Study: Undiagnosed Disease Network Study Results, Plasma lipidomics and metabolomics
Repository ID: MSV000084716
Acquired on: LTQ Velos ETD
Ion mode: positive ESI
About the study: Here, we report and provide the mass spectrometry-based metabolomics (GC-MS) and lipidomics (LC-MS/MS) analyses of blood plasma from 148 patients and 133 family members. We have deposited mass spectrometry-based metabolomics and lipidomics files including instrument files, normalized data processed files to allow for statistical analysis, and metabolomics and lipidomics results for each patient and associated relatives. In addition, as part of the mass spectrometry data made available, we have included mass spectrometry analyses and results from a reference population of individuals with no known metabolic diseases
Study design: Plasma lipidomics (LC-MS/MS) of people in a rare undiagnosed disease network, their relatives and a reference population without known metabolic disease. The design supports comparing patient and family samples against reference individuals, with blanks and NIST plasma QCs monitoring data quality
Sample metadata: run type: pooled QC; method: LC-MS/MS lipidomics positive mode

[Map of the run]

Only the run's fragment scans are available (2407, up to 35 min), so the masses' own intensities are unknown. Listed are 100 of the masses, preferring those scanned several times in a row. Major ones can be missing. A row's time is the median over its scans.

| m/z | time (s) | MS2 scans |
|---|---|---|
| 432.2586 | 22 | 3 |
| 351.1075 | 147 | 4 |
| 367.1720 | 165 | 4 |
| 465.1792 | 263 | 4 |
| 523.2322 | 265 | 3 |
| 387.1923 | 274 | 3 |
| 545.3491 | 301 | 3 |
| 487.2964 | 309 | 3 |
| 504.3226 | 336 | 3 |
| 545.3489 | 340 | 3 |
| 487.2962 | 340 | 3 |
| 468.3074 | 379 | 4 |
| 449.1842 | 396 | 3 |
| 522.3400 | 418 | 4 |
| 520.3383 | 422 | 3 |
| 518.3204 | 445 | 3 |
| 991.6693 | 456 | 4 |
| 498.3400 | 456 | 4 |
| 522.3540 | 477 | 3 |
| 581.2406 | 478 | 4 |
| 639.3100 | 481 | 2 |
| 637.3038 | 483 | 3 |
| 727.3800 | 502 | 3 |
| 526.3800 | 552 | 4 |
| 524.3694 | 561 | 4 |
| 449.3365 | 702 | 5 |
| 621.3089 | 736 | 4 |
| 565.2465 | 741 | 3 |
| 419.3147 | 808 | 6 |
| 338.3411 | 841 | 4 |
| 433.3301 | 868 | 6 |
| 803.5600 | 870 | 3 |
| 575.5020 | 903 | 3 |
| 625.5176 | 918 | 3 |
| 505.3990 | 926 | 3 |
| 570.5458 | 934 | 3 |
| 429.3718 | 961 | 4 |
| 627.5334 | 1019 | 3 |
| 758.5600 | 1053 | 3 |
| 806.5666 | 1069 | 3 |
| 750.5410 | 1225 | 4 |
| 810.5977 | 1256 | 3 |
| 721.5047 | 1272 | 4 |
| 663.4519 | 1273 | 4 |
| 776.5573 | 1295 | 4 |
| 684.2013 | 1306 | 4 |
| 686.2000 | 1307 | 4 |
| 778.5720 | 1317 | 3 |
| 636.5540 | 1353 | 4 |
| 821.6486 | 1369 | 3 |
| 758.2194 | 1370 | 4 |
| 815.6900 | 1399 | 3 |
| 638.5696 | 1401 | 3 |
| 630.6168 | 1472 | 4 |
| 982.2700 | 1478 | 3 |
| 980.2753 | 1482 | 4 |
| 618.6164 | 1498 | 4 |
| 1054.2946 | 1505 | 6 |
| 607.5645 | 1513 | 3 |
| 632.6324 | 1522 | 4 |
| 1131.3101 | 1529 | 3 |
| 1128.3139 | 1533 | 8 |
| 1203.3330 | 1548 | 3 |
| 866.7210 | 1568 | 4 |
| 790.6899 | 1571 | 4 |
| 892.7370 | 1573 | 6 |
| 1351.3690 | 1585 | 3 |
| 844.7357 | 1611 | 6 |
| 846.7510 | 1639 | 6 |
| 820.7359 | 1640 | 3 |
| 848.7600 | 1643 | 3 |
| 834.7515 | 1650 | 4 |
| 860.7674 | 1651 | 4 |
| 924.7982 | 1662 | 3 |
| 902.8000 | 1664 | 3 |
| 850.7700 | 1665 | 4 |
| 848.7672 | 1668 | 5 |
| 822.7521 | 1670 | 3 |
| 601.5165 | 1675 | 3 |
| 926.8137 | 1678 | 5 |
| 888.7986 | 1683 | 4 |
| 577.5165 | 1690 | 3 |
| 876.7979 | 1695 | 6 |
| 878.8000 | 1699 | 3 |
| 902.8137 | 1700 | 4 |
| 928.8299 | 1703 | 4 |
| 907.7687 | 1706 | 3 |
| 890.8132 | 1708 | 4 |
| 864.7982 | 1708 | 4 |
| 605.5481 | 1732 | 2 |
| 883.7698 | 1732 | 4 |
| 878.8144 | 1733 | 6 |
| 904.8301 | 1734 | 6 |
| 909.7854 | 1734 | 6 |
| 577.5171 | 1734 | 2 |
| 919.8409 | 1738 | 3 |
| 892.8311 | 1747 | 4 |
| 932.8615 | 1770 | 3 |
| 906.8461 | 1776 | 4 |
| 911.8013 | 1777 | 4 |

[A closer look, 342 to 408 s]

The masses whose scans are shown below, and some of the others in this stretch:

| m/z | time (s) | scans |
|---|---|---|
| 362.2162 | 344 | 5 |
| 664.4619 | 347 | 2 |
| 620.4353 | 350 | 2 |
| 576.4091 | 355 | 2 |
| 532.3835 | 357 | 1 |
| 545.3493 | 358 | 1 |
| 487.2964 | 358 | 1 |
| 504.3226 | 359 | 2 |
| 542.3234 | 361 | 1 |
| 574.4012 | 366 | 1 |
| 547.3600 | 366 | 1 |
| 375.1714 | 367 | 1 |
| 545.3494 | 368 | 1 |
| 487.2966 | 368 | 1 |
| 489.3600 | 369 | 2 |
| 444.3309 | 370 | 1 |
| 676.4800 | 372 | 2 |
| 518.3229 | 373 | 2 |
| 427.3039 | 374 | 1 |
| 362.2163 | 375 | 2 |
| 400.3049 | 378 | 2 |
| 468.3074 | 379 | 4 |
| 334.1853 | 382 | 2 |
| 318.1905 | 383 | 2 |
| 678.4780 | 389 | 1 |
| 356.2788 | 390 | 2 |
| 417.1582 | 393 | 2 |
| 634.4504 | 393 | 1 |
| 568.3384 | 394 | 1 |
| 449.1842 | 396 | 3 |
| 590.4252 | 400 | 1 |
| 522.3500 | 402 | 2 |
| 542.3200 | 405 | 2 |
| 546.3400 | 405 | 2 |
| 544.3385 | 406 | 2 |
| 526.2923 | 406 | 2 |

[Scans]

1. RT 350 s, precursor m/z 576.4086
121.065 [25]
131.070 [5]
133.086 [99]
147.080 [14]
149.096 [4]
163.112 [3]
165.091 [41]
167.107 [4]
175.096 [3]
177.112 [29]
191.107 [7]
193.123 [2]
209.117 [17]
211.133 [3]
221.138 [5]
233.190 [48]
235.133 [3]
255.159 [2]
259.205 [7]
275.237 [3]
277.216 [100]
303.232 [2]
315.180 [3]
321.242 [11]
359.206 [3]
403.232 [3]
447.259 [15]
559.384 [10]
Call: Tentatively Anapoe-X-114, CC(C)(C)CC(C)(C)c1ccc(OCCOCCOCCOCCOCCOCCOCCOCCO)cc1 (C30H54O9, [M+NH4]+). Class: Benzene and substituted derivatives.
Peaks: 559.384 = C30H55O9+ (loss of NH3) | 447.259 = C22H39O9+ | 277.216 = C18H29O2+ | 259.205 = C18H27O+ | 233.190 = C16H25O+ | 221.138 = C10H21O5+ | 209.117 = C12H17O3+ | 191.107 = C12H15O2+ | 177.112 = C8H17O4+ | 167.107 = C10H15O2+ | 165.091 = C10H13O2+ | 147.080 = C10H11O+ | 133.086 = C6H13O3+ | 131.070 = C6H11O3+ | 121.065 = C8H9O+
Structure candidates for C30H54O9 [M+NH4]+, most likely first: Anapoe-X-114, CC(C)(C)CC(C)(C)c1ccc(OCCOCCOCCOCCOCCOCCOCCOCCO)cc1, p=61% | not listed, p=39%

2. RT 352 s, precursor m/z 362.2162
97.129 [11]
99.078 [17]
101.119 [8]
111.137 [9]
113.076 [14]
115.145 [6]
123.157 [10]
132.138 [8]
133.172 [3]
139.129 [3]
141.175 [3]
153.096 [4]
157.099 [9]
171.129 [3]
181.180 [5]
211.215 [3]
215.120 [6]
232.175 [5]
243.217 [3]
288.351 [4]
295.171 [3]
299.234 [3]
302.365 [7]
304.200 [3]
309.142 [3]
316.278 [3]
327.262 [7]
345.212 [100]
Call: Ion formula C17H32NO7+; adduct and structure open. A better scan would help confirm this.

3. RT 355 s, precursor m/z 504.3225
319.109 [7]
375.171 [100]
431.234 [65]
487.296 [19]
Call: Best ion formula, uncertain: C29H47NO4P+.
Peaks: 487.296 = C29H44O4P+ (loss of NH3) | 431.234 = C25H36O4P+ (loss of C4H11N) | 375.171 = C21H28O4P+ | 319.109 = C17H20O4P+
Structure candidates for C29H43O4P [M+NH4]+, most likely first: CC(C)(C)c1cc2c(c(C(C)(C)C)c1)OP(=O)(O)Oc1c(cc(C(C)(C)C)cc1C(C)(C)C)C2, p=47% | not listed, p=53%

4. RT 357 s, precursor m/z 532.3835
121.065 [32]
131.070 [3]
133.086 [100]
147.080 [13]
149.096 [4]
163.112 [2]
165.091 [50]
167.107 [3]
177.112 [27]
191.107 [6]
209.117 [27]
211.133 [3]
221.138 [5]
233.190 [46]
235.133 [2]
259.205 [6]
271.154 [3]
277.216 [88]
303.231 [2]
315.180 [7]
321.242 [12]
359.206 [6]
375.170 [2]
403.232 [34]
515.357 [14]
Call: [M+NH4]+ of C28H50O8, probably CC(C)(C)CC(C)(C)c1ccc(OCCOCCOCCOCCOCCOCCOCCO)cc1.
Peaks: 515.357 = C28H51O8+ (loss of NH3) | 403.232 = C20H35O8+ | 359.206 = C18H31O7+ | 315.180 = C16H27O6+ | 277.216 = C18H29O2+ | 259.205 = C18H27O+ | 233.190 = C16H25O+ | 209.117 = C12H17O3+ | 191.107 = C12H15O2+ | 165.091 = C10H13O2+ | 149.096 = C10H13O+ | 147.080 = C10H11O+ | 121.065 = C8H9O+
Structure candidates for C28H50O8 [M+NH4]+, most likely first: CC(C)(C)CC(C)(C)c1ccc(OCCOCCOCCOCCOCCOCCOCCO)cc1, p=73% | not listed, p=27%

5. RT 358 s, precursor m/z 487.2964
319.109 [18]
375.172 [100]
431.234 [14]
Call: Tentatively CC(C)(C)c1cc2c(c(C(C)(C)C)c1)OP(=O)(O)Oc1c(cc(C(C)(C)C)cc1C(C)(C)C)C2 (C29H43O4P, [M+H]+).
Peaks: 431.234 = C25H36O4P+ (loss of C4H8) | 375.172 = C21H28O4P+ | 319.109 = C17H20O4P+
Structure candidates for C29H43O4P [M+H]+, most likely first: CC(C)(C)c1cc2c(c(C(C)(C)C)c1)OP(=O)(O)Oc1c(cc(C(C)(C)C)cc1C(C)(C)C)C2, p=54% | CC(C)(C)c1ccc2c(C(C)(C)C)c1Cc1c(C(C)(C)C)ccc(c1C(C)(C)C)OP(=O)(O)O2, p=4% | COP1(=O)Oc2c(cc(C(C)(C)C)cc2C(C)(C)C)-c2cc(C(C)(C)C)cc(C(C)(C)C)c2O1, p=4% | CC(C)(C)c1cc2c(c(C(C)(C)C)c1)Cc1c(cc(C(C)(C)C)cc1C(C)(C)C)OP(=O)(O)O2, p=4% | not listed, p=34%

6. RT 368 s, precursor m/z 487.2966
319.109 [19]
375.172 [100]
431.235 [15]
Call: Tentatively CC(C)(C)c1cc2c(c(C(C)(C)C)c1)OP(=O)(O)Oc1c(cc(C(C)(C)C)cc1C(C)(C)C)C2 (C29H43O4P, [M+H]+). Class: Organic phosphoric acids and derivatives.
Peaks: 431.235 = C25H36O4P+ (loss of C4H8) | 375.172 = C21H28O4P+ | 319.109 = C17H20O4P+
Structure candidates for C29H43O4P [M+H]+, most likely first: CC(C)(C)c1cc2c(c(C(C)(C)C)c1)OP(=O)(O)Oc1c(cc(C(C)(C)C)cc1C(C)(C)C)C2, p=54% | CC(C)(C)c1ccc2c(C(C)(C)C)c1Cc1c(C(C)(C)C)ccc(c1C(C)(C)C)OP(=O)(O)O2, p=4% | COP1(=O)Oc2c(cc(C(C)(C)C)cc2C(C)(C)C)-c2cc(C(C)(C)C)cc(C(C)(C)C)c2O1, p=4% | CC(C)(C)c1cc2c(c(C(C)(C)C)c1)Cc1c(cc(C(C)(C)C)cc1C(C)(C)C)OP(=O)(O)O2, p=4% | not listed, p=34%

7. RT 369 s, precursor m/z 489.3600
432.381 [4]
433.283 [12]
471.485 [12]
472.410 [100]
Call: Best ion formula, uncertain: C26H50NO7+. The selected precursor is its M+1 isotope peak.

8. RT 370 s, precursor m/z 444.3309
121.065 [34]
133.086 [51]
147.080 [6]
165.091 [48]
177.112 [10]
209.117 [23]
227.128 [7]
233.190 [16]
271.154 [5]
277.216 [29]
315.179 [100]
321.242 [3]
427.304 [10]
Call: [M+NH4]+ of C24H42O6, probably CC(C)(C)CC(C)(C)c1ccc(OCCOCCOCCOCCOCCO)cc1. Class: Benzene and substituted derivatives.
Peaks: 427.304 = C24H43O6+ (loss of NH3) | 315.179 = C16H27O6+ | 271.154 = C14H23O5+ | 233.190 = C16H25O+ | 227.128 = C12H19O4+ | 209.117 = C12H17O3+ | 165.091 = C10H13O2+ | 147.080 = C10H11O+ | 121.065 = C8H9O+
Structure candidates for C24H42O6 [M+NH4]+, most likely first: CC(C)(C)CC(C)(C)c1ccc(OCCOCCOCCOCCOCCO)cc1, p=71% | CCCCCC(C)(C)c1ccc(OCCOCCOCCOCCOCCO)cc1, p=4% | not listed, p=25%

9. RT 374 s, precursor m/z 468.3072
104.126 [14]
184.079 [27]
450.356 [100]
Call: Ion formula C22H47NO7P+; adduct and structure open. A better scan would help confirm this. Much of the strong signal is not assigned to this ion.

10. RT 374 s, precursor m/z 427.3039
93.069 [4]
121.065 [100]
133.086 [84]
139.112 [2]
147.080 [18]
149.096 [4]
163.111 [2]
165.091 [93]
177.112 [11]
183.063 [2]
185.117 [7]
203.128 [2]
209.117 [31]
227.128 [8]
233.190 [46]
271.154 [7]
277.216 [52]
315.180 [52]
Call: Elutes with scan 8, and together they fit one molecule, C24H42O6, as [M+NH4]+ there and [M+H]+ here. Tentatively CC(C)(C)CC(C)(C)c1ccc(OCCOCCOCCOCCOCCO)cc1 (C24H42O6, [M+H]+). Class: Benzene and substituted derivatives.
Peaks: 315.180 = C16H27O6+ | 277.216 = C18H29O2+ | 271.154 = C14H23O5+ | 233.190 = C16H25O+ | 227.128 = C12H19O4+ | 209.117 = C12H17O3+ | 185.117 = C10H17O3+ | 165.091 = C10H13O2+ | 147.080 = C10H11O+ | 121.065 = C8H9O+
Structure candidates for C24H42O6 [M+H]+, most likely first: CC(C)(C)CC(C)(C)c1ccc(OCCOCCOCCOCCOCCO)cc1, p=69% | CCCCCC(C)(C)c1ccc(OCCOCCOCCOCCOCCO)cc1, p=4% | not listed, p=27%

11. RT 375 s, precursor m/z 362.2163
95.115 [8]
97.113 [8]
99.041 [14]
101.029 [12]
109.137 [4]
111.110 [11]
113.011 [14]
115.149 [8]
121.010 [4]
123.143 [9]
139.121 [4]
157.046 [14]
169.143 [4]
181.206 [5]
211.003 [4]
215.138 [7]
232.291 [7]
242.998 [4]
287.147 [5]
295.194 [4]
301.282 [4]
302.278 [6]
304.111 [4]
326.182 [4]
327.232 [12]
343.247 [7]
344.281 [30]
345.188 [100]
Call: Ion formula C17H32NO7+; adduct and structure open. A better scan would help confirm this.

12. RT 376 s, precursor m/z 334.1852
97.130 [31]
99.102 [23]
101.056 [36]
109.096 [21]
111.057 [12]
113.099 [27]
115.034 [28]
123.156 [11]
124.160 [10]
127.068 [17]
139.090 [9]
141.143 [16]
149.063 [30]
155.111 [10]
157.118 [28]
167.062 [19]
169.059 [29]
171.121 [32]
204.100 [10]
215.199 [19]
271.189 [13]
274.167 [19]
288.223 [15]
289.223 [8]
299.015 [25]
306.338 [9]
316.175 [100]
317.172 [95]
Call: Ion formula C15H28NO7+; adduct and structure open. A better scan would help confirm this.

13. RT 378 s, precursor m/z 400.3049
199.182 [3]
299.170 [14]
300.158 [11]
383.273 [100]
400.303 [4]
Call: Ion formula C22H42NO5+; adduct and structure open. A better scan would help confirm this.

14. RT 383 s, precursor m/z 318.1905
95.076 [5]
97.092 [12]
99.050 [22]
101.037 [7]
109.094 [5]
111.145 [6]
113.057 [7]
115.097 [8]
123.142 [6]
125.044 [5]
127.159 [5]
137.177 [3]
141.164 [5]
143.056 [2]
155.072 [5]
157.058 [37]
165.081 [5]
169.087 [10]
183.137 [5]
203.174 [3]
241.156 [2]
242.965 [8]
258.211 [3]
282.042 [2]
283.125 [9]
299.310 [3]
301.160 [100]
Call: Ion formula C15H28NO6+; adduct and structure open. A better scan would help confirm this.

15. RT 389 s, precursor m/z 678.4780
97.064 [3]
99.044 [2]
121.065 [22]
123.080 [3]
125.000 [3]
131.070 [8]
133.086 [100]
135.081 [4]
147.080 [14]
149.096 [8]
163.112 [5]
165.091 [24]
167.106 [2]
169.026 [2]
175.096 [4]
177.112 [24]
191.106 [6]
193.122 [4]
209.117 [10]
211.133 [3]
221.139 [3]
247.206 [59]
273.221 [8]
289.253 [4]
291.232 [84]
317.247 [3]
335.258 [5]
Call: Tentatively CCCCCCCCCc1ccc(OCCOCCOCCOCCOCCOCCOCCOCCOCCOCCO)cc1 or a related isomer (C35H64O11, [M+NH4]+). Class: Phenol ethers.
Peaks: 335.258 = C21H35O3+ | 291.232 = C19H31O2+ | 273.221 = C19H29O+ | 247.206 = C17H27O+ | 209.117 = C12H17O3+ | 193.122 = C12H17O2+ | 191.106 = C12H15O2+ | 177.112 = C8H17O4+ | 175.096 = C8H15O4+ | 165.091 = C10H13O2+ | 163.112 = C11H15O+ | 149.096 = C10H13O+ | 147.080 = C10H11O+ | 135.081 = C9H11O+ | 133.086 = C6H13O3+ | 131.070 = C6H11O3+ | 121.065 = C8H9O+
Structure candidates for C35H64O11 [M+NH4]+, most likely first: CCCCCCCCCc1ccc(OCCOCCOCCOCCOCCOCCOCCOCCOCCOCCO)cc1, p=34% | CC(C)CC(C)CC(C)c1ccc(OCCOCCOCCOCCOCCOCCOCCOCCOCCOCCO)cc1, p=6% | CCC(C)CCC(CC)c1ccc(OCCOCCOCCOCCOCCOCCOCCOCCOCCOCCO)cc1, p=6% | CCCCCCC(C)(C)c1ccc(OCCOCCOCCOCCOCCOCCOCCOCCOCCOCCO)cc1, p=4% | CC(C)CCCCCCc1ccc(OCCOCCOCCOCCOCCOCCOCCOCCOCCOCCO)cc1, p=3% | not listed, p=47%

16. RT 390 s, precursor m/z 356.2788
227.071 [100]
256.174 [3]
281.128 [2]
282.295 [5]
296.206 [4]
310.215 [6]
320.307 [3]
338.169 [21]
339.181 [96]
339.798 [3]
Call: Best ion formula, uncertain: C20H38NO4+. Much of the strong signal is not assigned to this ion.

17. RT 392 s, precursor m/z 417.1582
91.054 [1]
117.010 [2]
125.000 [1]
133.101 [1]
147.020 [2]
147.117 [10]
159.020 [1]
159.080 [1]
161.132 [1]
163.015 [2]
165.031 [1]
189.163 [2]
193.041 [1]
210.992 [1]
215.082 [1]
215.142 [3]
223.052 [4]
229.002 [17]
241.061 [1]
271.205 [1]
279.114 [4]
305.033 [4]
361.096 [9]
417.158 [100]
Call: Tentatively CC(C)(C)c1ccc(OP2OCC3(COP(O)OC3)CO2)c(C(C)(C)C)c1 or a related isomer (C19H30O6P2, [M+H]+).
Peaks: 417.158 = C19H31O6P2+ (precursor) | 361.096 = C15H23O6P2+ (loss of C4H8) | 305.033 = C11H15O6P2+ | 279.114 = C15H20O3P+ | 229.002 = C5H11O6P2+ | 223.052 = C11H12O3P+ | 215.142 = C15H19O+ | 215.082 = C10H16O3P+ | 210.992 = C5H9O5P2+ | 189.163 = C14H21+ | 161.132 = C12H17+ | 159.080 = C11H11O+ | 147.117 = C11H15+ | 147.020 = C5H8O3P+ | 133.101 = C10H13+
Structure candidates for C19H30O6P2 [M+H]+, most likely first: CC(C)(C)c1ccc(OP2OCC3(COP(O)OC3)CO2)c(C(C)(C)C)c1, p=35% | not listed, p=65%

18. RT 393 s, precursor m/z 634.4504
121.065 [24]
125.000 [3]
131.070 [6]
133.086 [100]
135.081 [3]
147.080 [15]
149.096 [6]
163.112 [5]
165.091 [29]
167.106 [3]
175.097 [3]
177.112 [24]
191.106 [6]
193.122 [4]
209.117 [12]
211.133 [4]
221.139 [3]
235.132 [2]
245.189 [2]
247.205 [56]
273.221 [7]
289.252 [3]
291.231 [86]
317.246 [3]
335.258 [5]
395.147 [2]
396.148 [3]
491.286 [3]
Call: Tentatively Nonoxynol-9, CCCCCCCCCc1ccc(OCCOCCOCCOCCOCCOCCOCCOCCOCCO)cc1 (C33H60O10, [M+NH4]+). Class: Phenol ethers.
Peaks: 335.258 = C21H35O3+ | 291.231 = C19H31O2+ | 273.221 = C19H29O+ | 247.205 = C17H27O+ | 209.117 = C12H17O3+ | 193.122 = C12H17O2+ | 191.106 = C12H15O2+ | 177.112 = C8H17O4+ | 165.091 = C10H13O2+ | 163.112 = C11H15O+ | 149.096 = C10H13O+ | 147.080 = C10H11O+ | 133.086 = C6H13O3+ | 131.070 = C6H11O3+ | 121.065 = C8H9O+
Structure candidates for C33H60O10 [M+NH4]+, most likely first: Nonoxynol-9, CCCCCCCCCc1ccc(OCCOCCOCCOCCOCCOCCOCCOCCOCCO)cc1, p=52% | CCC(C)CCC(CC)c1ccc(OCCOCCOCCOCCOCCOCCOCCOCCOCCO)cc1, p=7% | CCC(C)CC(C)(CC)c1ccc(OCCOCCOCCOCCOCCOCCOCCOCCOCCO)cc1, p=6% | CCCCCCC(C)(C)c1ccc(OCCOCCOCCOCCOCCOCCOCCOCCOCCO)cc1, p=5% | not listed, p=30%

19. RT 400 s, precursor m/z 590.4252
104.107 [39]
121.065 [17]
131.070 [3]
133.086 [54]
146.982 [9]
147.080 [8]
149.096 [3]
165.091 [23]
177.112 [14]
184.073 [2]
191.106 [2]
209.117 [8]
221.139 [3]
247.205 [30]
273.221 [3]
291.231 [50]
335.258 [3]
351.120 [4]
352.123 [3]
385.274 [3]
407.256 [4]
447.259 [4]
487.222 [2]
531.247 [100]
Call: Ion formula C31H60NO9+; adduct and structure open. Class: Phenol ethers.
Peaks: 447.259 = C22H39O9+ | 291.231 = C19H31O2+ | 247.205 = C17H27O+ | 209.117 = C12H17O3+ | 165.091 = C10H13O2+ | 147.080 = C10H11O+ | 121.065 = C8H9O+

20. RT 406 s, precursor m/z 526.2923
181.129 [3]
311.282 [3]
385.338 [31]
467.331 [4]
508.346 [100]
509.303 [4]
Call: Ion formula C27H45NO7P+; adduct and structure open. A better scan would help confirm this.

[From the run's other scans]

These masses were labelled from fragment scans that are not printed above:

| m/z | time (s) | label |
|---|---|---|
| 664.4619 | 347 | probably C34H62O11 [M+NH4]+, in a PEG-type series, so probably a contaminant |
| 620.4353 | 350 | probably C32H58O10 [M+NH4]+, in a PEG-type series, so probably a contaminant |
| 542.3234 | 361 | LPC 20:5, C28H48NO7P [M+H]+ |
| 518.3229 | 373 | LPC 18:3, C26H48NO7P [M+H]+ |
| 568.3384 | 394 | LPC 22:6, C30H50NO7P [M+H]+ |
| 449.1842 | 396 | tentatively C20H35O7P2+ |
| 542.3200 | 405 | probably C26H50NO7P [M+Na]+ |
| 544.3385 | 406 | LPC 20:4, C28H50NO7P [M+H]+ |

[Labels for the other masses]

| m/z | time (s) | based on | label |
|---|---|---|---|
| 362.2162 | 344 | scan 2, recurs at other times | probably C17H32NO7+ (perhaps background, or a peak's tail) |
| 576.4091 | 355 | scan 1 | tentatively Anapoe-X-114, C30H54O9 [M+NH4]+, usually a lab contaminant |
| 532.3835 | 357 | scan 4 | likely CC(C)(C)CC(C)(C)c1ccc(OCCOCCOCCOCCOCCOCCOCCO)cc1, C28H50O8 [M+NH4]+, usually a lab contaminant |
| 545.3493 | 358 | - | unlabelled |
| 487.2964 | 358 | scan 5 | tentatively CC(C)(C)c1cc2c(c(C(C)(C)C)c1)OP(=O)(O)Oc1c(cc(C(C)(C)C)cc1C(C)(C)C)C2, C29H43O4P [M+H]+, usually a lab contaminant |
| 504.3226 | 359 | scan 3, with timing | probably [M+NH4]+ of the molecule that gives 487.2964 (C29H43O4P), usually a lab contaminant |
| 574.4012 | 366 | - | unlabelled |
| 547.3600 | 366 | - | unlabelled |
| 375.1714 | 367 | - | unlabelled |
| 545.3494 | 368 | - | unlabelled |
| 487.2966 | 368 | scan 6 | tentatively CC(C)(C)c1cc2c(c(C(C)(C)C)c1)OP(=O)(O)Oc1c(cc(C(C)(C)C)cc1C(C)(C)C)C2, C29H43O4P [M+H]+, usually a lab contaminant |
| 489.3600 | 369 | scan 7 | perhaps an isotope peak of C26H50NO7+ |
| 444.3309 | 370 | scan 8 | likely CC(C)(C)CC(C)(C)c1ccc(OCCOCCOCCOCCOCCO)cc1, C24H42O6 [M+NH4]+, usually a lab contaminant |
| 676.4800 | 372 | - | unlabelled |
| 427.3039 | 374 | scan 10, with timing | probably [M+H]+ of the molecule that gives 444.3309 (likely CC(C)(C)CC(C)(C)c1ccc(OCCOCCOCCOCCOCCO)cc1), usually a lab contaminant |
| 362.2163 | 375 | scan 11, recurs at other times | probably C17H32NO7+ (perhaps background, or a peak's tail) |
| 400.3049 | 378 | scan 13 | probably C22H42NO5+ |
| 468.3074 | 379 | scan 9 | probably C22H47NO7P+ (the spectrum may be mixed) |
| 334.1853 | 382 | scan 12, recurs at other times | probably C15H28NO7+ (perhaps background, or a peak's tail) |
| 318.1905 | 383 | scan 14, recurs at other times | probably C15H28NO6+ (perhaps background, or a peak's tail) |
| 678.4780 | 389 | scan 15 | tentatively CCCCCCCCCc1ccc(OCCOCCOCCOCCOCCOCCOCCOCCOCCOCCO)cc1 or an isomer, C35H64O11 [M+NH4]+, usually a lab contaminant |
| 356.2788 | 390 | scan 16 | tentatively C20H38NO4+ (the spectrum may be mixed) |
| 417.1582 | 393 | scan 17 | tentatively CC(C)(C)c1ccc(OP2OCC3(COP(O)OC3)CO2)c(C(C)(C)C)c1 or an isomer, C19H30O6P2 [M+H]+, usually a lab contaminant |
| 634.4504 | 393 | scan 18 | tentatively Nonoxynol-9, C33H60O10 [M+NH4]+, usually a lab contaminant |
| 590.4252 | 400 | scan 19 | C31H60NO9+ |
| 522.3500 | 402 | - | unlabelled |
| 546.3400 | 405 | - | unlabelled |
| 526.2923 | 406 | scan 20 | probably C27H45NO7P+ |

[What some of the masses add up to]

- At 358 s, 2 masses probably come from one molecule, tentatively CC(C)(C)c1cc2c(c(C(C)(C)C)c1)OP(=O)(O)Oc1c(cc(C(C)(C)C)cc1C(C)(C)C)C2 (C29H43O4P), usually a lab contaminant: 487.2964 [M+H]+ and 504.3226 [M+NH4]+.
- At 370 s, 2 masses probably come from one molecule, likely CC(C)(C)CC(C)(C)c1ccc(OCCOCCOCCOCCOCCO)cc1 (C24H42O6), usually a lab contaminant: 444.3309 [M+NH4]+ and 427.3039 [M+H]+.